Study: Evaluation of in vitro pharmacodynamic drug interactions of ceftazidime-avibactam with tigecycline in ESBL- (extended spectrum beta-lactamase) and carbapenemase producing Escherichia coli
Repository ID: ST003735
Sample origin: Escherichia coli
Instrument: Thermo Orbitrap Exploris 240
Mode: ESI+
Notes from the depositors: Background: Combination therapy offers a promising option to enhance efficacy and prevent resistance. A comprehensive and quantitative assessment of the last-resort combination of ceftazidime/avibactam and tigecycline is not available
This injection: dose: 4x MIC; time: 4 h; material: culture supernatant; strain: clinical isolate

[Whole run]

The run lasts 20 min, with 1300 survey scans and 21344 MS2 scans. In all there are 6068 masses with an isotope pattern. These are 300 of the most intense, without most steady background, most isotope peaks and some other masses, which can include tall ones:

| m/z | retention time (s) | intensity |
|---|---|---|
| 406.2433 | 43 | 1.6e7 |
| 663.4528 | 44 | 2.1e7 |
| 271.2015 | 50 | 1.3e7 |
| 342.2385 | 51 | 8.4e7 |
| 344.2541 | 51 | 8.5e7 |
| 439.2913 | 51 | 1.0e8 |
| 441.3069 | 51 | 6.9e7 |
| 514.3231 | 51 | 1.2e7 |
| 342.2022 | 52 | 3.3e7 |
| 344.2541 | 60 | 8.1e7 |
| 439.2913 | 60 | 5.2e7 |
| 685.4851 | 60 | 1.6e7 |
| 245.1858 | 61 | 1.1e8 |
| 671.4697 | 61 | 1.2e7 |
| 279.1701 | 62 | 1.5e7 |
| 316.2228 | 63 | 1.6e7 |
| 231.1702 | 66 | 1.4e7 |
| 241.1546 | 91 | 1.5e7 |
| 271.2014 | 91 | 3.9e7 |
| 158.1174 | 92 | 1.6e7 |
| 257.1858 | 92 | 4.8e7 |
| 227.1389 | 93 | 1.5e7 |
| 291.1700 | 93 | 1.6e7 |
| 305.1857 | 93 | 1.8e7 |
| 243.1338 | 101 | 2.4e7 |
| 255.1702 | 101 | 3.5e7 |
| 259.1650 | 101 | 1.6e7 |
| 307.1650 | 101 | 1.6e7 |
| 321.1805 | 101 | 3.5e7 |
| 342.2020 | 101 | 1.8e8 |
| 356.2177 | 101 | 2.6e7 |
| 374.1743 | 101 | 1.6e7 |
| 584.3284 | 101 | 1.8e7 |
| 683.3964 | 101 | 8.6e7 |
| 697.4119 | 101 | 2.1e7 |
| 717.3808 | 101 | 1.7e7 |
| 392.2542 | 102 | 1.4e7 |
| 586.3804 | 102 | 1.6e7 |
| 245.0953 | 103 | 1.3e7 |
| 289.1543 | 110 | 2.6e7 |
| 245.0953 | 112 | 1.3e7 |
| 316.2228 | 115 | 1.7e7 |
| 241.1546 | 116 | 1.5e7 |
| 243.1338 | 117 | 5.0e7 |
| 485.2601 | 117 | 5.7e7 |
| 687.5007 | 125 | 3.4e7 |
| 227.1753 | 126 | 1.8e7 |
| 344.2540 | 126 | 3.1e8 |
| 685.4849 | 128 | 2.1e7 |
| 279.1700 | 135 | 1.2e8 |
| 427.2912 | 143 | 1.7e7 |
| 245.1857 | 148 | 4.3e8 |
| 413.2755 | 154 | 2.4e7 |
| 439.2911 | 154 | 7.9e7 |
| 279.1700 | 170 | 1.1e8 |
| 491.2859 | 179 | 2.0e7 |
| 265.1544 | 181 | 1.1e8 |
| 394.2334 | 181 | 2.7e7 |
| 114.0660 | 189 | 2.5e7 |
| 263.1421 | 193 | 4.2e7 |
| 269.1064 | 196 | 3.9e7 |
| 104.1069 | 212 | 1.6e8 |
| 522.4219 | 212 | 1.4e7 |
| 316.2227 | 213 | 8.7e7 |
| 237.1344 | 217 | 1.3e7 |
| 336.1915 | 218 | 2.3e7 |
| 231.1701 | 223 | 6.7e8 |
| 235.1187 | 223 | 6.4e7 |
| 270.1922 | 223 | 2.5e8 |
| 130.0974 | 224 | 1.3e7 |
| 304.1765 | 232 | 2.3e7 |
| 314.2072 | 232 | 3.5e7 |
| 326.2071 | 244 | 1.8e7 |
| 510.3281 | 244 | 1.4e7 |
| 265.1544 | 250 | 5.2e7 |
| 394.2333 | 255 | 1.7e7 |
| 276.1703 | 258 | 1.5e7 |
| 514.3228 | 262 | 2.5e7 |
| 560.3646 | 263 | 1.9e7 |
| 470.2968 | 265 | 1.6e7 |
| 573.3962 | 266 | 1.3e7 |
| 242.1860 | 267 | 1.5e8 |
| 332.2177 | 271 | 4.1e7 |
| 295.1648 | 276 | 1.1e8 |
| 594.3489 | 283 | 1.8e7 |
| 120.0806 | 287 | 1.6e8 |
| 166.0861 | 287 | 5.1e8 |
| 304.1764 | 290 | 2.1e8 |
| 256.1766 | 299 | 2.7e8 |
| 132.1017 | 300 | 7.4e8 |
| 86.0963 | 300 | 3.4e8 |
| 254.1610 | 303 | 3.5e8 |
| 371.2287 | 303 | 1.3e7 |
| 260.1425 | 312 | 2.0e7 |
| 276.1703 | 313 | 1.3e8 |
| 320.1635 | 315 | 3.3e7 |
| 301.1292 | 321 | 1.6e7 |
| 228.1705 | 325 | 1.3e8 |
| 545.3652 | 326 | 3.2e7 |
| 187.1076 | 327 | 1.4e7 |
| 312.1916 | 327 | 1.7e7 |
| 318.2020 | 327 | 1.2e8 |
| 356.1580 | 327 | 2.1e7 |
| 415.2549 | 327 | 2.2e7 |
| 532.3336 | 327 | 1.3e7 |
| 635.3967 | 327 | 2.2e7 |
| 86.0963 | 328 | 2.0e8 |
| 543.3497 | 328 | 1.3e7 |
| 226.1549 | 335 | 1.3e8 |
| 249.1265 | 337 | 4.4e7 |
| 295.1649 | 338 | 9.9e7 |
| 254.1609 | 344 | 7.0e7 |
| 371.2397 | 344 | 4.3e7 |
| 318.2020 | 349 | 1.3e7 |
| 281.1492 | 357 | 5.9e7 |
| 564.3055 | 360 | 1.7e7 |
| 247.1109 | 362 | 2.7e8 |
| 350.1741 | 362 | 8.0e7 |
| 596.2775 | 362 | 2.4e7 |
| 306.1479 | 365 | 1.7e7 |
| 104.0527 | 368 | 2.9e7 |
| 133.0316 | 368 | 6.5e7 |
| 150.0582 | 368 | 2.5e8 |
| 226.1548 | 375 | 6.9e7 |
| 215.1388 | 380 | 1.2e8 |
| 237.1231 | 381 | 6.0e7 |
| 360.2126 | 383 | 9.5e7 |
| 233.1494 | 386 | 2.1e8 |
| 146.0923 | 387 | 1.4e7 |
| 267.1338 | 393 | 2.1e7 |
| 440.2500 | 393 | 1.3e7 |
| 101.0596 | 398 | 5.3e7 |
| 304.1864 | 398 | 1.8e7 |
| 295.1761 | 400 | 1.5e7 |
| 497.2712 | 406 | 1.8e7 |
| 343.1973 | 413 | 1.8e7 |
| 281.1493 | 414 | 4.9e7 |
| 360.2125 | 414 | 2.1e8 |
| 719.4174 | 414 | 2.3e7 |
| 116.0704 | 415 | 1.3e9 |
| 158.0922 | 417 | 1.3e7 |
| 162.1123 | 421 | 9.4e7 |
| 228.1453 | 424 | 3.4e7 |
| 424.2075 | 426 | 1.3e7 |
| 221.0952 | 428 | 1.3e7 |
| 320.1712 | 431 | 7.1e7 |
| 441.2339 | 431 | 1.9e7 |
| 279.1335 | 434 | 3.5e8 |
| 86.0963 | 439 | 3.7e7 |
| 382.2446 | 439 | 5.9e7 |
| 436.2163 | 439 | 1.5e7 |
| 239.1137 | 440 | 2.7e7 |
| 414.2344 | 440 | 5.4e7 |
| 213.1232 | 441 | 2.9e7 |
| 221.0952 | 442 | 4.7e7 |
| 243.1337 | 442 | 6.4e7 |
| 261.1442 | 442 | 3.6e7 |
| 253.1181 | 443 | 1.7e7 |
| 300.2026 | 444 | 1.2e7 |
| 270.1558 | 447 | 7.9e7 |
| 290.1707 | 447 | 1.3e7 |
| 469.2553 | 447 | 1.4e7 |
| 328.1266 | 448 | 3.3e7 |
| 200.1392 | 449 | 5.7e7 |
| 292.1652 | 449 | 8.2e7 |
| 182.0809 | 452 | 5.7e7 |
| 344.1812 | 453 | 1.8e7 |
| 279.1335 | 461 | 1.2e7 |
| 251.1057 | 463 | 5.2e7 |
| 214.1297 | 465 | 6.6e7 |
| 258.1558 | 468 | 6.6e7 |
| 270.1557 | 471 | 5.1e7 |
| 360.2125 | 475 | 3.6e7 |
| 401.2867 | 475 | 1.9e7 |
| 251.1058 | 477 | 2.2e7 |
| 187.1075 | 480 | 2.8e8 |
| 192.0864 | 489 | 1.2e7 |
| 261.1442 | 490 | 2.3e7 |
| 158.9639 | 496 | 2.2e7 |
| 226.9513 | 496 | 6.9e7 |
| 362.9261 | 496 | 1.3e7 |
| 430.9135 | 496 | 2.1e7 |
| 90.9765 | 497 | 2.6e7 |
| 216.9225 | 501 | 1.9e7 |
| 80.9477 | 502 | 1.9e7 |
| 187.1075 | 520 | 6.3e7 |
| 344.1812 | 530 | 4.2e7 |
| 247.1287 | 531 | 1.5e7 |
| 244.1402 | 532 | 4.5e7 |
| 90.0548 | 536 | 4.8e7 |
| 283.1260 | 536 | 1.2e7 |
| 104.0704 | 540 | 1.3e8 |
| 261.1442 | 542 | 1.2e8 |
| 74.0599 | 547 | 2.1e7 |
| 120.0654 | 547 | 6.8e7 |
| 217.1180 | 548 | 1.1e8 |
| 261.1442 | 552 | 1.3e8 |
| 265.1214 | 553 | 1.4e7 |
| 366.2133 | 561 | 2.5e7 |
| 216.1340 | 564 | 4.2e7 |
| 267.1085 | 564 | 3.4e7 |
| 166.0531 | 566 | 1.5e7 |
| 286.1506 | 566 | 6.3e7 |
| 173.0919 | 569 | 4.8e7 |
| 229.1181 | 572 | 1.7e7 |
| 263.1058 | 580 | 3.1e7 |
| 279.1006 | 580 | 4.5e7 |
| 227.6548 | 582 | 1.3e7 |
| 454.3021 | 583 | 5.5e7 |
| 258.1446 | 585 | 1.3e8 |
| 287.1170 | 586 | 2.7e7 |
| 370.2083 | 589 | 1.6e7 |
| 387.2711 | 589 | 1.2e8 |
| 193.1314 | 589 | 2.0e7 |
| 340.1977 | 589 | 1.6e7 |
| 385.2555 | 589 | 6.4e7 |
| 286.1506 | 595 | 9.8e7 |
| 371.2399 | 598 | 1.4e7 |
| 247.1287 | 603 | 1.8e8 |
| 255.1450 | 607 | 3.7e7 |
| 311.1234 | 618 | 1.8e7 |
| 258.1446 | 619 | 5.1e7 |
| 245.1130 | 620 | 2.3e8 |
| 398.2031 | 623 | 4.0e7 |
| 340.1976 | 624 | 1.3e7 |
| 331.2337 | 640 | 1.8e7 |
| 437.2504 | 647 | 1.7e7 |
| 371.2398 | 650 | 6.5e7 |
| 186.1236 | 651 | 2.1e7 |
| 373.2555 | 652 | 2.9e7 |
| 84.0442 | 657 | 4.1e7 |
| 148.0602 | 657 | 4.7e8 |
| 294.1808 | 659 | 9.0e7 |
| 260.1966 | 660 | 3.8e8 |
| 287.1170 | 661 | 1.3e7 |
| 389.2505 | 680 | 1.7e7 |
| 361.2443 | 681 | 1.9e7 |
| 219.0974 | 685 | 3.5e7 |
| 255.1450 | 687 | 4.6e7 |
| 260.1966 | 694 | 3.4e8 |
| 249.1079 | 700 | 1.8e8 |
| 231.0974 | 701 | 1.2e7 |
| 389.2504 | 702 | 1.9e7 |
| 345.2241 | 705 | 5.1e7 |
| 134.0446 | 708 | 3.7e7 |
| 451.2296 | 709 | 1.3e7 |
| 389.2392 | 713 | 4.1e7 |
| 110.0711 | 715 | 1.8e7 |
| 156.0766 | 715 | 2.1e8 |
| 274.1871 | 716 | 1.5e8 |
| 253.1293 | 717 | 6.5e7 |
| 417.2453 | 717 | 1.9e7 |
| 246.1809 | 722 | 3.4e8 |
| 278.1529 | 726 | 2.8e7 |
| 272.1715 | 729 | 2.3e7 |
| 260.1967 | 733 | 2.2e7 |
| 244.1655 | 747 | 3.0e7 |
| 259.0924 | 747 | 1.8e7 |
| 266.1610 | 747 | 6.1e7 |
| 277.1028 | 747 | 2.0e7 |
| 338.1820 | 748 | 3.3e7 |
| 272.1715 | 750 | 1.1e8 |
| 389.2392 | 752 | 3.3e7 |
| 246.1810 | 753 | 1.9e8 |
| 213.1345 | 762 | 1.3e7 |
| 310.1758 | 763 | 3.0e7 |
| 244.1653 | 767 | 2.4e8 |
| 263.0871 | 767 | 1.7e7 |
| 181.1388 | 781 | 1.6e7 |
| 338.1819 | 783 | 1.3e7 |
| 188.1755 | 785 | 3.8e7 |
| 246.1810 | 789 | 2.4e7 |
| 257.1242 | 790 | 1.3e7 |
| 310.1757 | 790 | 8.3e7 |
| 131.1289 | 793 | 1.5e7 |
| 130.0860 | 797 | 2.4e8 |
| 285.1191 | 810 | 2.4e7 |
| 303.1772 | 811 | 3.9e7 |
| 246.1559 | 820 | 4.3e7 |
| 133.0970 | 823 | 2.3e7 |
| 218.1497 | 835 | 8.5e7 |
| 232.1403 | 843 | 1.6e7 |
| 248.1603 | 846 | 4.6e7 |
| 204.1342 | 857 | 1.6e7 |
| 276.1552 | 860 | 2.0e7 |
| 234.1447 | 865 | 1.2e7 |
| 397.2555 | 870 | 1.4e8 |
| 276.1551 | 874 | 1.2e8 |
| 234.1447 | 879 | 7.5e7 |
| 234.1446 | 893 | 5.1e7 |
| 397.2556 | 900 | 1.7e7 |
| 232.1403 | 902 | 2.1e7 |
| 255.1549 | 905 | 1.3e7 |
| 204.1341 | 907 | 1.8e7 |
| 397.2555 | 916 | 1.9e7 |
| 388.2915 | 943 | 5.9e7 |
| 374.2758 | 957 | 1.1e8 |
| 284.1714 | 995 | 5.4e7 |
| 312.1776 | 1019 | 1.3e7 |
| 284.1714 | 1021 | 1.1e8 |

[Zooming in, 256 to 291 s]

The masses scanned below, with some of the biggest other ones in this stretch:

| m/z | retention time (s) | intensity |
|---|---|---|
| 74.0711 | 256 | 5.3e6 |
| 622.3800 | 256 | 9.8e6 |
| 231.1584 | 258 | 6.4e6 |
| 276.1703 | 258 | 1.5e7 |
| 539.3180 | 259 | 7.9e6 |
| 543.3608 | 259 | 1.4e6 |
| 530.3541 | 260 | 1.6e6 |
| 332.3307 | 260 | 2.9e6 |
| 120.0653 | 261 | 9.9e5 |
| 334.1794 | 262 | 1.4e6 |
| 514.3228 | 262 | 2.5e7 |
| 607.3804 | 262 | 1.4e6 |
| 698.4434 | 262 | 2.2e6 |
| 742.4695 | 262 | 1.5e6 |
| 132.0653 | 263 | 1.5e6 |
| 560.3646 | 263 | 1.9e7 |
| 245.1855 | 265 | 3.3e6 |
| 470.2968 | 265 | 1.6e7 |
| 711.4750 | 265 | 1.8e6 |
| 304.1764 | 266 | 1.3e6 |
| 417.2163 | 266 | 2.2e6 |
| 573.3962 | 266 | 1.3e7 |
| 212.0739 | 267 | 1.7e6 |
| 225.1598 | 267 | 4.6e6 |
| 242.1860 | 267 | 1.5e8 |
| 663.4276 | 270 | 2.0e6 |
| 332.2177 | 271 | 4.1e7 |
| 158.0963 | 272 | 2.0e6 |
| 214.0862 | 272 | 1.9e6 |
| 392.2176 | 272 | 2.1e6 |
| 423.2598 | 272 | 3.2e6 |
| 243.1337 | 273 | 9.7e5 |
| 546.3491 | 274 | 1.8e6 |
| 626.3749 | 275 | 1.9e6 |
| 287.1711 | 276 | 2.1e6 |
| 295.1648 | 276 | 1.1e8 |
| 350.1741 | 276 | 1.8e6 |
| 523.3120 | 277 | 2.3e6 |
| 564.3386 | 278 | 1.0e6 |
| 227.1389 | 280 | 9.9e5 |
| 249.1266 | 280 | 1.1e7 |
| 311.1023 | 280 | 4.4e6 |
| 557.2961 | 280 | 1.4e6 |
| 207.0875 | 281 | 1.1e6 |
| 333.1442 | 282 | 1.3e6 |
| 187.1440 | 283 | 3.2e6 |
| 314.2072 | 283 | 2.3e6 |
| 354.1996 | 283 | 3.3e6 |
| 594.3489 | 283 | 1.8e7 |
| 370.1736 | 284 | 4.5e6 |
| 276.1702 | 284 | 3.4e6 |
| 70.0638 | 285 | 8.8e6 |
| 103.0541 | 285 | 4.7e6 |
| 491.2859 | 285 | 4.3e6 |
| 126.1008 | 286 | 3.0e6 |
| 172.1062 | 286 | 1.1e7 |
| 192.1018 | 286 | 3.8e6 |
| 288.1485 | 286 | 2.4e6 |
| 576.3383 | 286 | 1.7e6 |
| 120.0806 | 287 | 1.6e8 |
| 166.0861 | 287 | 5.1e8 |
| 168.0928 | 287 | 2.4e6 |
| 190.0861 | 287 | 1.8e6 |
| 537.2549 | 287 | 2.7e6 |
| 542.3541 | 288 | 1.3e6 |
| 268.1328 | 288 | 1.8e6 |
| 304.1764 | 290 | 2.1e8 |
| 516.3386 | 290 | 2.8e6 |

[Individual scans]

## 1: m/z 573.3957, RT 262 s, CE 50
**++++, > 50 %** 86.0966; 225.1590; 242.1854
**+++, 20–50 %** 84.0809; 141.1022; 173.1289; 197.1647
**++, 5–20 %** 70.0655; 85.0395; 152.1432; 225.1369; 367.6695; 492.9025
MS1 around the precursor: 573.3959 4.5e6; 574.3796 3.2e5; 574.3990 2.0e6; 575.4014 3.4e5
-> Fragments with one fitting formula: 152.1432 C10H18N+, 141.1022 C7H13N2O+, 86.0966 C5H12N+, 85.0395 C3H5N2O+, 84.0809 C5H10N+, 70.0655 C4H8N+.

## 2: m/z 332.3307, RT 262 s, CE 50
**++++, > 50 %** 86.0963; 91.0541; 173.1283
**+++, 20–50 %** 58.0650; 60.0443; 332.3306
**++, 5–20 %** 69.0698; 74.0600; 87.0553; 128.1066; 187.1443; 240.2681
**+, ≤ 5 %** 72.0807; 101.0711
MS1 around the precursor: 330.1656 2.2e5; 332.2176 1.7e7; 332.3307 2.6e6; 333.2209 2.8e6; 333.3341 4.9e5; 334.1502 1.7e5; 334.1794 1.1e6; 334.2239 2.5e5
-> [M]+ of C23H42N; probably Benzyl-dimethyl-tetradecylammonium, CCCCCCCCCCCCCC[N+](C)(C)Cc1ccccc1 or a near isomer. (p = 0.79) Likely class: Benzene and substituted derivatives. The spectrum may be mixed.
Peak assignments: m/z 58.0650 C3H8N+; m/z 69.0698 C5H9+; m/z 72.0807 C4H10N+; m/z 86.0963 C5H12N+; m/z 91.0541 C7H7+; m/z 240.2681 C16H34N+; m/z 332.3306 precursor

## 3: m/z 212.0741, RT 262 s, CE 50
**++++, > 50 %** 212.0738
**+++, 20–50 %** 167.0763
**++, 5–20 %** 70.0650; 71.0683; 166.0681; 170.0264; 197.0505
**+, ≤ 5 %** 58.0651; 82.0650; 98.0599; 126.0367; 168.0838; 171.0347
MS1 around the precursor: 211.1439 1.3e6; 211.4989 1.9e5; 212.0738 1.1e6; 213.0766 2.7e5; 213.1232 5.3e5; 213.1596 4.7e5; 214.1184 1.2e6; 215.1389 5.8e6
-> Losses from the precursor: C3H6 to 170.0264, CO2 to 168.0838, CH2O2 to 166.0681. Ranked ion formulas (unconfirmed): C10H14NO2S+ 0.78. The first would be C10H13NO2S as [M+H]+. If C10H14NO2S+: assigned product ions: 170.0264 C7H8NO2S+, 168.0838 C9H14NS+, 166.0681 C9H12NS+, 126.0367 C6H8NS+, 98.0599 C5H8NO+, 82.0650 C5H8N+, 70.0650 C4H8N+, 58.0651 C3H8N+.

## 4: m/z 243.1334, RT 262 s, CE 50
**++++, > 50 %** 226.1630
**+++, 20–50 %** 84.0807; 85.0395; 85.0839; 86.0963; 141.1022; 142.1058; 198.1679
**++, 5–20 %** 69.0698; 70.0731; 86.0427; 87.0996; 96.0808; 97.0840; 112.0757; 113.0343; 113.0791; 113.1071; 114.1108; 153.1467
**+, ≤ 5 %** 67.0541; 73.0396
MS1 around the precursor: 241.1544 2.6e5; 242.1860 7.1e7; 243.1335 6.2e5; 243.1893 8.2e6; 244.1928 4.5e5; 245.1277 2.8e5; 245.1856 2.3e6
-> The ion is C11H19N2O4+. This scan alone may not settle the call. Some main peaks are unassigned, so the spectrum may be mixed. The spectrum may be mixed.

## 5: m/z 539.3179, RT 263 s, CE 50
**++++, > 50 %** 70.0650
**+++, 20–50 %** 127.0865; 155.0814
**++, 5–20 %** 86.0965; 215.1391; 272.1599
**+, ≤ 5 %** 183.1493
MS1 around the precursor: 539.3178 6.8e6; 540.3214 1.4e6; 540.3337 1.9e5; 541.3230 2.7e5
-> [M+H]+ of C25H42N6O7; a weak lead is CCC(C)C(NC(=O)C1CCCN1C(=O)CN)C(=O)NCC(=O)N1CCCC1C(=O)NC(C(=O)O)C(C)C or something close to it. (p = 0.52). Likely class: Polypeptides.
Peak assignments: m/z 70.0650 C4H8N+; m/z 86.0965 C5H12N+; m/z 127.0865 C6H11N2O+; m/z 155.0814 C7H11N2O2+; m/z 183.1493 C10H19N2O+; m/z 215.1391 C10H19N2O3+; m/z 272.1599 C12H22N3O4+
Structure candidates for C25H42N6O7 [M+H]+, most likely first: CCC(C)C(NC(=O)C1CCCN1C(=O)CN)C(=O)NCC(=O)N1CCCC1C(=O)NC(C(=O)O)C(C)C: 24%; CC(C)CC(NC(=O)C1CCCN1C(=O)CN)C(=O)NCC(=O)N1CCCC1C(=O)NC(C(=O)O)C(C)C (in silico): 5%; something else: 71%

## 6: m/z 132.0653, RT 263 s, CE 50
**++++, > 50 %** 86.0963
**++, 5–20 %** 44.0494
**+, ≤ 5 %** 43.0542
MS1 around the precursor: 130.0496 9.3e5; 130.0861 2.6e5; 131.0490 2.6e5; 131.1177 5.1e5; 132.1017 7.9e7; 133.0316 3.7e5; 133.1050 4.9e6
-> The ion is C5H10NO3+. Some main peaks are unassigned, so the spectrum may be mixed. The spectrum may be mixed.

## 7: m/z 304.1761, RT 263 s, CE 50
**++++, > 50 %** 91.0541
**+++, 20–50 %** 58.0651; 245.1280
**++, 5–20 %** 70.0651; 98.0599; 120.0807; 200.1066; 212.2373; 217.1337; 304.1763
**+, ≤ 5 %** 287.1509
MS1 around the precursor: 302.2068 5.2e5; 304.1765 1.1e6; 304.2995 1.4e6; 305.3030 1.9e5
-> [M+H]+ of C15H21N5O2; probably N=C(N)NCCCC1NC(=O)C(Cc2ccccc2)NC1=O or a near isomer. (p = 0.77) Likely class: Carboxylic acids and derivatives. The spectrum may be mixed.
Peak assignments: m/z 58.0651 C3H8N+; m/z 70.0651 C4H8N+; m/z 91.0541 C7H7+; m/z 98.0599 C5H8NO+; m/z 120.0807 C8H10N+; m/z 200.1066 C13H14NO+; m/z 217.1337 C13H17N2O+; m/z 245.1280 C14H17N2O2+; m/z 287.1509 C15H19N4O2+; m/z 304.1763 precursor

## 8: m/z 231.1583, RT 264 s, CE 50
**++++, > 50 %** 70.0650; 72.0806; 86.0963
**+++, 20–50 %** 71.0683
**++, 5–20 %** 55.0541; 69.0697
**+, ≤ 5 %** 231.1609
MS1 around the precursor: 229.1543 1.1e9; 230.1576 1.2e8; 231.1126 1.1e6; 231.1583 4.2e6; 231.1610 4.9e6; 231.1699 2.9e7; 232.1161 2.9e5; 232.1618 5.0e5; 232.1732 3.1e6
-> Fragments with one fitting formula: 86.0963 C5H12N+, 72.0806 C4H10N+, 70.0650 C4H8N+, 69.0697 C5H9+, 55.0541 C4H7+. The spectrum may be mixed.

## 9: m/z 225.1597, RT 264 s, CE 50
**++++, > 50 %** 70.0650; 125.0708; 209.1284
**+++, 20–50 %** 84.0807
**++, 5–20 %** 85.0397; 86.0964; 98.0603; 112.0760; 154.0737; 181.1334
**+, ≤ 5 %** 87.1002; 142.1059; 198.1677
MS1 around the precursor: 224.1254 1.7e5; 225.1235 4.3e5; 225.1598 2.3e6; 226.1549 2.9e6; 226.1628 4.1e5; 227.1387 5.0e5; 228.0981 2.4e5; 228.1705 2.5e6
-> Ion C12H21N2O2+, likely [M+H]+ of C12H20N2O2; structure open. (p = 0.80).
Peak assignments: m/z 70.0650 C4H8N+; m/z 84.0807 C5H10N+; m/z 85.0397 C3H5N2O+; m/z 86.0964 C5H12N+; m/z 98.0603 C5H8NO+; m/z 112.0760 C6H10NO+; m/z 125.0708 C6H9N2O+; m/z 154.0737 C7H10N2O2+•; m/z 181.1334 C10H17N2O+; m/z 209.1284 C11H17N2O2+
Structure candidates for C12H20N2O2 [M+H]+, most likely first: CCC(C)CC1NC(=O)C2CCCN2C1=O: 35%; CC(C)CC1NC(=O)C2CCCCN2C1=O: 15%; Prolyldiketopiperazine B, CC(C)CCC1NC(=O)C2CCCN2C1=O: 4%; something else: 46%

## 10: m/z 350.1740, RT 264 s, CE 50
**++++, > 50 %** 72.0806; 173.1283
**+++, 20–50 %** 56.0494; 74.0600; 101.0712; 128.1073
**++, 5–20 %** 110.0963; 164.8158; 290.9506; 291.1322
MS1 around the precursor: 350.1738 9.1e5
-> [M+H]+ of C14H27N3O5S; a weak lead is Thr-Val-Met, CSCCC(NC(=O)C(NC(=O)C(N)C(C)O)C(C)C)C(=O)O or something close to it. (p = 0.66). Likely class: Carboxylic acids and derivatives.
Peak assignments: m/z 56.0494 C3H6N+; m/z 72.0806 C4H10N+; m/z 74.0600 C3H8NO+; m/z 101.0712 C4H9N2O+; m/z 110.0963 C7H12N+; m/z 128.1073 C7H14NO+; m/z 173.1283 C8H17N2O2+

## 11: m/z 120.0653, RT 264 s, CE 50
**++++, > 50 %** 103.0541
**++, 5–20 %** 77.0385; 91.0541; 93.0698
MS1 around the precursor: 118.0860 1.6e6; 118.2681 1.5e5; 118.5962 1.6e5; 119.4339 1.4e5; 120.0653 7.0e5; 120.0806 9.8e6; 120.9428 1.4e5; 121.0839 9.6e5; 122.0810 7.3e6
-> The ion is C4H10NO3+. The spectrum may be mixed.

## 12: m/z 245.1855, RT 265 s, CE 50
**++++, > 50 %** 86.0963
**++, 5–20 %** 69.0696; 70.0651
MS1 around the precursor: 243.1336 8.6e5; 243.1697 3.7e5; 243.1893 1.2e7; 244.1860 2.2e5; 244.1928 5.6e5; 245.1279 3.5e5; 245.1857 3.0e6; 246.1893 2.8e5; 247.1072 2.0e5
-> [M+H]+ of C12H24N2O3; a weak lead is H-Leu-Ile-OH, CCC(C)C(NC(=O)C(N)CC(C)C)C(=O)O or something close to it. (p = 0.58). Likely class: Carboxylic acids and derivatives.
Peak assignments: m/z 69.0696 C5H9+; m/z 70.0651 C4H8N+; m/z 86.0963 C5H12N+

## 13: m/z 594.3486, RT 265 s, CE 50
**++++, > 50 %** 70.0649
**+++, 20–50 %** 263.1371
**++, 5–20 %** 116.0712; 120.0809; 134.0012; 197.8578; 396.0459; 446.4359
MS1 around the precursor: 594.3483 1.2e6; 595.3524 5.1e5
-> Tentative composition C29H48N5O8+. This scan alone may not settle the call. (p = 0.74).
Peak assignments: m/z 70.0649 C4H8N+; m/z 116.0712 C5H10NO2+; m/z 120.0809 C8H10N+

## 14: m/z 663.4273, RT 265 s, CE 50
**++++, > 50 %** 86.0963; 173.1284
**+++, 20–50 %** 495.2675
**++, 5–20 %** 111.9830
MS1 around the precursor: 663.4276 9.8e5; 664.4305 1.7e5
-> Tentative composition C30H59N6O10+. Another ion of the same compound would help confirm this. (p = 0.65).
Peak assignments: m/z 86.0963 C5H12N+; m/z 173.1284 C8H17N2O2+

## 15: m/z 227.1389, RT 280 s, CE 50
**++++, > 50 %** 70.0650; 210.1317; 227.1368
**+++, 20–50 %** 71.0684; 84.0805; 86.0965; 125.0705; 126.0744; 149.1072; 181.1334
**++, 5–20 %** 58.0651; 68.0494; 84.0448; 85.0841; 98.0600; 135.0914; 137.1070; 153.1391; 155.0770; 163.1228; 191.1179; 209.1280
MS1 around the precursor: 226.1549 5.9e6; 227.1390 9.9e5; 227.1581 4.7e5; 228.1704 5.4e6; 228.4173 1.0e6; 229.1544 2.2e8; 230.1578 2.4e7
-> Losses from the precursor: H2O to 209.1280, CH2O2 to 181.1334, CH2O2 + H2O to 163.1228, C2H2O3 to 153.1391. Fragments with one fitting formula: 163.1228 C10H15N2+, 149.1072 C9H13N2+, 137.1070 C8H13N2+, 135.0914 C8H11N2+, 125.0705 C6H9N2O+, 98.0600 C5H8NO+, 86.0965 C5H12N+, 84.0805 C5H10N+, 84.0448 C4H6NO+, 70.0650 C4H8N+, 68.0494 C4H6N+, 58.0651 C3H8N+.

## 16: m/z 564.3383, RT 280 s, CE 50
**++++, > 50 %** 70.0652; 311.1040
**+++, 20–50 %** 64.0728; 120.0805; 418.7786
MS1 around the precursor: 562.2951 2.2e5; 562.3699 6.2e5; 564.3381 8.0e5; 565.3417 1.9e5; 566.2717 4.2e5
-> Tentative composition C26H47N5NaO7+. Another ion of the same compound would help confirm this. Some main peaks are unassigned, so the spectrum may be mixed.

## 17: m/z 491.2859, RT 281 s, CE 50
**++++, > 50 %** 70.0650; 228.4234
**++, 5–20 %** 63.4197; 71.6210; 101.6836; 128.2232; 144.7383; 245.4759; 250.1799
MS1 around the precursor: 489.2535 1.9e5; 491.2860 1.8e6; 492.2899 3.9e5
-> The ion is C25H39N4O6+. This scan alone may not settle the call. Some main peaks are unassigned, so the spectrum may be mixed.

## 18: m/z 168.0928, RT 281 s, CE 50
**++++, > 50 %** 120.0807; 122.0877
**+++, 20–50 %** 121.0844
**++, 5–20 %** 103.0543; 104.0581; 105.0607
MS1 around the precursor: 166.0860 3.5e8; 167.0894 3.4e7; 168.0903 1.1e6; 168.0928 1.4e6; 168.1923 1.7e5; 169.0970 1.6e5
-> The ion is C9H12NO2+. The selected precursor is its M+2 isotope peak.

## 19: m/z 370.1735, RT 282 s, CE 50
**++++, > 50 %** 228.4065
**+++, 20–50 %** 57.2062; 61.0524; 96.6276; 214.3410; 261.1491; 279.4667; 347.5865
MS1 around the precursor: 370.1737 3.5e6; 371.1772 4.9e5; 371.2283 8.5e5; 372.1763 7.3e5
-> The ion is C15H29KN3O5+. Another ion of the same compound would help confirm this. Some main peaks are unassigned, so the spectrum may be mixed.

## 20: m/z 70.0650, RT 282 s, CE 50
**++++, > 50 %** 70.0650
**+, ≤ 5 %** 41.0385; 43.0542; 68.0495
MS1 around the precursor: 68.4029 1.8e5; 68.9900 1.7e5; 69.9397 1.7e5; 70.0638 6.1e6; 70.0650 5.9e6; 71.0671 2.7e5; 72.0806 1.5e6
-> The ion is C4H8N+. (p = 0.99) The spectrum may be mixed.
Peak assignments: m/z 41.0385 C3H5+; m/z 43.0542 C3H7+; m/z 70.0650 precursor

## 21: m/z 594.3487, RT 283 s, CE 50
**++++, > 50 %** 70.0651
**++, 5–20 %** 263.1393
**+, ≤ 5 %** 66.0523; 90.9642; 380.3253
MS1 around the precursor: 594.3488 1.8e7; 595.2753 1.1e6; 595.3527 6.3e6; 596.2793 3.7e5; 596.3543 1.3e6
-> Tentative composition C29H48N5O8+. This scan alone may not settle the call. (p = 0.74).
Peak assignments: m/z 70.0651 C4H8N+; m/z 263.1393 C14H19N2O3+

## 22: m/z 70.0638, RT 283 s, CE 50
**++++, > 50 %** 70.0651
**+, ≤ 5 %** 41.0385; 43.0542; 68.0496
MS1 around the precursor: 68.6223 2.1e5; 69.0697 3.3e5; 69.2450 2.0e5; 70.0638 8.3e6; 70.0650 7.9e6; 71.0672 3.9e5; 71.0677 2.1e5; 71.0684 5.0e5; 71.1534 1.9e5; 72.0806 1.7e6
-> Tentative composition C4H8N+. (p = 0.88) The spectrum may be mixed.
Peak assignments: m/z 41.0385 C3H5+; m/z 43.0542 C3H7+; m/z 70.0651 precursor

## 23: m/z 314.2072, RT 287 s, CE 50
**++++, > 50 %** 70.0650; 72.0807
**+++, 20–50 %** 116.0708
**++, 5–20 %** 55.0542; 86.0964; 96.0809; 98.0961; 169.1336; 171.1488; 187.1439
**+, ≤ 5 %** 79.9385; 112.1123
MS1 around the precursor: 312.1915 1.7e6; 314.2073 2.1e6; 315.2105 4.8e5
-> Ion C15H28N3O4+, likely [M+H]+ of C15H27N3O4; structure open. (p = 0.99). Likely class: Carboxylic acids and derivatives.
Peak assignments: m/z 55.0542 C4H7+; m/z 70.0650 C4H8N+; m/z 72.0807 C4H10N+; m/z 86.0964 C5H12N+; m/z 96.0809 C6H10N+; m/z 98.0961 C6H12N+; m/z 112.1123 C7H14N+; m/z 116.0708 C5H10NO2+; m/z 169.1336 C9H17N2O+; m/z 171.1488 C9H19N2O+; m/z 187.1439 C9H19N2O2+
Structure candidates for C15H27N3O4 [M+H]+, most likely first: Val-Val-Pro, CC(C)C(N)C(=O)NC(C(=O)N1CCCC1C(=O)O)C(C)C: 45%; something else: 55%

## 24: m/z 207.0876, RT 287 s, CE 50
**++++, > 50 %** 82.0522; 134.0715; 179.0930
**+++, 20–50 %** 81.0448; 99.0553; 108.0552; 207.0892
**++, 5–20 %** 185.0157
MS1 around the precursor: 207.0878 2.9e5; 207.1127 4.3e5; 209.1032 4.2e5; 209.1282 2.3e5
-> The ion is C9H11N4O2+. (p = 0.99).
Peak assignments: m/z 81.0448 C4H5N2+; m/z 99.0553 C4H7N2O+; m/z 108.0552 C5H6N3+; m/z 134.0715 C7H8N3+; m/z 179.0930 C8H11N4O+; m/z 207.0892 precursor
Structure candidates for C9H10N4O2 [M+H]+, most likely first: C=C1NC(=O)C(Cc2cnc[nH]2)NC1=O (in silico): 11%; something else: 89%

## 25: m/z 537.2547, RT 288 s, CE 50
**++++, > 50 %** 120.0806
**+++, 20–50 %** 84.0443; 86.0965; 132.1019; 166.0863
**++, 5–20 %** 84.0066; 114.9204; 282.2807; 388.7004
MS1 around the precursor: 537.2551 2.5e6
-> Ion C25H37N4O9+, likely [M+H]+ of C25H36N4O9; structure open. (p = 0.96). Likely class: Polypeptides.
Peak assignments: m/z 84.0443 C4H6NO+; m/z 86.0965 C5H12N+; m/z 120.0806 C8H10N+; m/z 132.1019 C6H14NO2+; m/z 166.0863 C9H12NO2+
Structure candidates for C25H36N4O9 [M+H]+, most likely first: CCC(C)C(NC(=O)C(CCC(=O)O)NC(=O)C(CCC(=O)O)NC(=O)C(N)Cc1ccccc1)C(=O)O: 17%; something else: 83%

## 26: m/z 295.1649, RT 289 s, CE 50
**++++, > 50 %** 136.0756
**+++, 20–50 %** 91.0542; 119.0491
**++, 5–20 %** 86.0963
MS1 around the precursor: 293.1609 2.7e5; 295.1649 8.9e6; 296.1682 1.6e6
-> [M+H]+ of C15H22N2O4: H-Tyr-Leu-OH, CC(C)CC(NC(=O)C(N)Cc1ccc(O)cc1)C(=O)O, or an isomer much like it. (p = 0.94). Likely class: Carboxylic acids and derivatives.
Peak assignments: m/z 86.0963 C5H12N+; m/z 91.0542 C7H7+; m/z 119.0491 C8H7O+; m/z 136.0756 C8H10NO+
Structure candidates for C15H22N2O4 [M+H]+, most likely first: H-Tyr-Leu-OH, CC(C)CC(NC(=O)C(N)Cc1ccc(O)cc1)C(=O)O: 40%; H-Tyr-Ile-OH, CCC(C)C(NC(=O)C(N)Cc1ccc(O)cc1)C(=O)O: 9%; something else: 51%

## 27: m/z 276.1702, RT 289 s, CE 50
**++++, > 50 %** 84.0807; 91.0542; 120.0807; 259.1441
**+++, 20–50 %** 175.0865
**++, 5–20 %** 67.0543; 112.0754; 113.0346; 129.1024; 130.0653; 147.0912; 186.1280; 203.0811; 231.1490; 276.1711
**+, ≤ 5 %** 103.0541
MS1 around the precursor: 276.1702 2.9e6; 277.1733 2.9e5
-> Ion C15H22N3O2+, likely [M+H]+ of C15H21N3O2; structure open. (p = 0.97). Likely class: Carboxylic acids and derivatives.
Peak assignments: m/z 67.0543 C5H7+; m/z 84.0807 C5H10N+; m/z 91.0542 C7H7+; m/z 103.0541 C8H7+; m/z 112.0754 C6H10NO+; m/z 113.0346 C4H5N2O2+; m/z 120.0807 C8H10N+; m/z 129.1024 C6H13N2O+; m/z 130.0653 C9H8N+; m/z 147.0912 C9H11N2+; m/z 175.0865 C10H11N2O+; m/z 186.1280 C13H16N+; m/z 203.0811 C11H11N2O2+; m/z 231.1490 C14H19N2O+; m/z 259.1441 C15H19N2O2+; m/z 276.1711 precursor
Structure candidates for C15H21N3O2 [M+H]+, most likely first: 3-(4-aminobutyl)-6-benzylpiperazine-2,5-dione, NCCCCC1NC(=O)C(Cc2ccccc2)NC1=O: 17%; CC(C)(N)CC1NC(=O)C(Cc2ccccc2)NC1=O (in silico): 5%; something else: 78%

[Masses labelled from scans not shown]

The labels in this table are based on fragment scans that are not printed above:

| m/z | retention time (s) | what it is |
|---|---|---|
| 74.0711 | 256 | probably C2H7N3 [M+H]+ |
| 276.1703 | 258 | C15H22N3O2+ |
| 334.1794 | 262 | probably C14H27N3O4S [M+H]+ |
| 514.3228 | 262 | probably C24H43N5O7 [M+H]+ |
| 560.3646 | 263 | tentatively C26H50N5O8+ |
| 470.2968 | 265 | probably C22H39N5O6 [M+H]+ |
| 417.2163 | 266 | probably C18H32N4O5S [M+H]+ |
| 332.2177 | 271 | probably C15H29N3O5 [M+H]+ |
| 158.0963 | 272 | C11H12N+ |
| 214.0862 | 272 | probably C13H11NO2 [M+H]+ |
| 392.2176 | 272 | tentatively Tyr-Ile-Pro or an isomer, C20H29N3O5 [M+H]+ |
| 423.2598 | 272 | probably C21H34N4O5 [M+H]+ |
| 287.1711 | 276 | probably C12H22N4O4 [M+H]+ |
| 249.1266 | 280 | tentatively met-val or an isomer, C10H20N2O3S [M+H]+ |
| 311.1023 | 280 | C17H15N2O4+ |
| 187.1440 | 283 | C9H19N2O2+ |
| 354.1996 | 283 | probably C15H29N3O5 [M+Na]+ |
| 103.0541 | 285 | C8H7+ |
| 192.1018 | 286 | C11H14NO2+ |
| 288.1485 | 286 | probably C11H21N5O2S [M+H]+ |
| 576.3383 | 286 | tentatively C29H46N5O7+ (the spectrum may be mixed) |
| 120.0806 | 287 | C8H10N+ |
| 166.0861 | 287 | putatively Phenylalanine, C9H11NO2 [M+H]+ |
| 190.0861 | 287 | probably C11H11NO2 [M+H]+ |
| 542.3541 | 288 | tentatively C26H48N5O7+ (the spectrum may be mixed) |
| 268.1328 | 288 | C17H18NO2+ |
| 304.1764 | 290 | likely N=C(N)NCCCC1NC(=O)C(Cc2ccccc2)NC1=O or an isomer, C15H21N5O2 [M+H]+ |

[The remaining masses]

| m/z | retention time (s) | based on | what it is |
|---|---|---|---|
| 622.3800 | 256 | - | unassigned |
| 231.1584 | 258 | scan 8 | unassigned |
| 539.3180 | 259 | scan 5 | tentatively CCC(C)C(NC(=O)C1CCCN1C(=O)CN)C(=O)NCC(=O)N1CCCC1C(=O)NC(C(=O)O)C(C)C or an isomer, C25H42N6O7 [M+H]+ |
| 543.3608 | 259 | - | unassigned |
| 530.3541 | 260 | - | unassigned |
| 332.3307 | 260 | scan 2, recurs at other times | likely Benzyl-dimethyl-tetradecylammonium or an isomer, C23H42N [M]+ (the spectrum may be mixed), usually a lab contaminant (perhaps background, or a peak's tail) |
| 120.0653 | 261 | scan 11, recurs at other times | probably C4H10NO3+ (the spectrum may be mixed) (perhaps background, or a peak's tail) |
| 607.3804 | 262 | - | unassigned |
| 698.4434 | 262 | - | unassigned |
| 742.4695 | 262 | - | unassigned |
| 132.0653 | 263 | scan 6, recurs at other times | probably C5H10NO3+ (the spectrum may be mixed) (perhaps background, or a peak's tail) |
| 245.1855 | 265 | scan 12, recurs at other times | tentatively H-Leu-Ile-OH or an isomer, C12H24N2O3 [M+H]+ (perhaps background, or a peak's tail) |
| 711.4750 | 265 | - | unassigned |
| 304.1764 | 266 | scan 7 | likely N=C(N)NCCCC1NC(=O)C(Cc2ccccc2)NC1=O or an isomer, C15H21N5O2 [M+H]+ (the spectrum may be mixed) |
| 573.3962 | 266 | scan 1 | unassigned |
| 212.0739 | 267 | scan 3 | unassigned |
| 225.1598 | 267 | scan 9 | probably C12H20N2O2 [M+H]+ |
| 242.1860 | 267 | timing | probably [M+NH4]+ of the molecule that gives 225.1598 (C12H20N2O2) |
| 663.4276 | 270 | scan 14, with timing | probably [2M+H]+ of the molecule that gives 332.2177 (C15H29N3O5) |
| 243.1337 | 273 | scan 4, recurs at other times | probably C11H19N2O4+ (the spectrum may be mixed) (perhaps background, or a peak's tail) |
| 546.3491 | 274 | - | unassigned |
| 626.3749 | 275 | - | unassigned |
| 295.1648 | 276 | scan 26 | H-Tyr-Leu-OH or an isomer, C15H22N2O4 [M+H]+ |
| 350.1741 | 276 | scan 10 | tentatively Thr-Val-Met or an isomer, C14H27N3O5S [M+H]+ |
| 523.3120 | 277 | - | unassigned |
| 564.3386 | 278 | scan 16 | tentatively C26H47N5NaO7+ (the spectrum may be mixed) |
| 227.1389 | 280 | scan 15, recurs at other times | unassigned (perhaps background, or a peak's tail) |
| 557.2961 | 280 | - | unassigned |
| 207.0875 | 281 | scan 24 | C9H11N4O2+ |
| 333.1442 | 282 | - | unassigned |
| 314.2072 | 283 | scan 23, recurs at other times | probably C15H27N3O4 [M+H]+ (perhaps background, or a peak's tail) |
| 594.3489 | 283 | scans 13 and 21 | tentatively C29H48N5O8+ |
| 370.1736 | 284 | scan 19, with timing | probably [M+K]+ of the molecule that gives 354.1996 (C15H29N3O5) |
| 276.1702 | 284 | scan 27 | probably C15H21N3O2 [M+H]+ |
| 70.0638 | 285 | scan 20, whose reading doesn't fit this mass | unassigned |
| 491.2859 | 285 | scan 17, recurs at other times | probably C25H39N4O6+ (the spectrum may be mixed) (perhaps background, or a peak's tail) |
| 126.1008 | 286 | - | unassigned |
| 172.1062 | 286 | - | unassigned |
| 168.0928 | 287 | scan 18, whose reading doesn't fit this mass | unassigned |
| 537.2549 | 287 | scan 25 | probably C25H36N4O9 [M+H]+ |
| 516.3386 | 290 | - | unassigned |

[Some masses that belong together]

- At 267 s, 2 masses probably come from one molecule, C12H20N2O2: 225.1598 [M+H]+ and 242.1860 [M+NH4]+.
- At 271 s, 2 masses probably come from one molecule, C15H29N3O5: 332.2177 [M+H]+ and 663.4276 [2M+H]+.
- At 283 s, 2 masses probably come from one molecule, C15H29N3O5: 354.1996 [M+Na]+ and 370.1736 [M+K]+.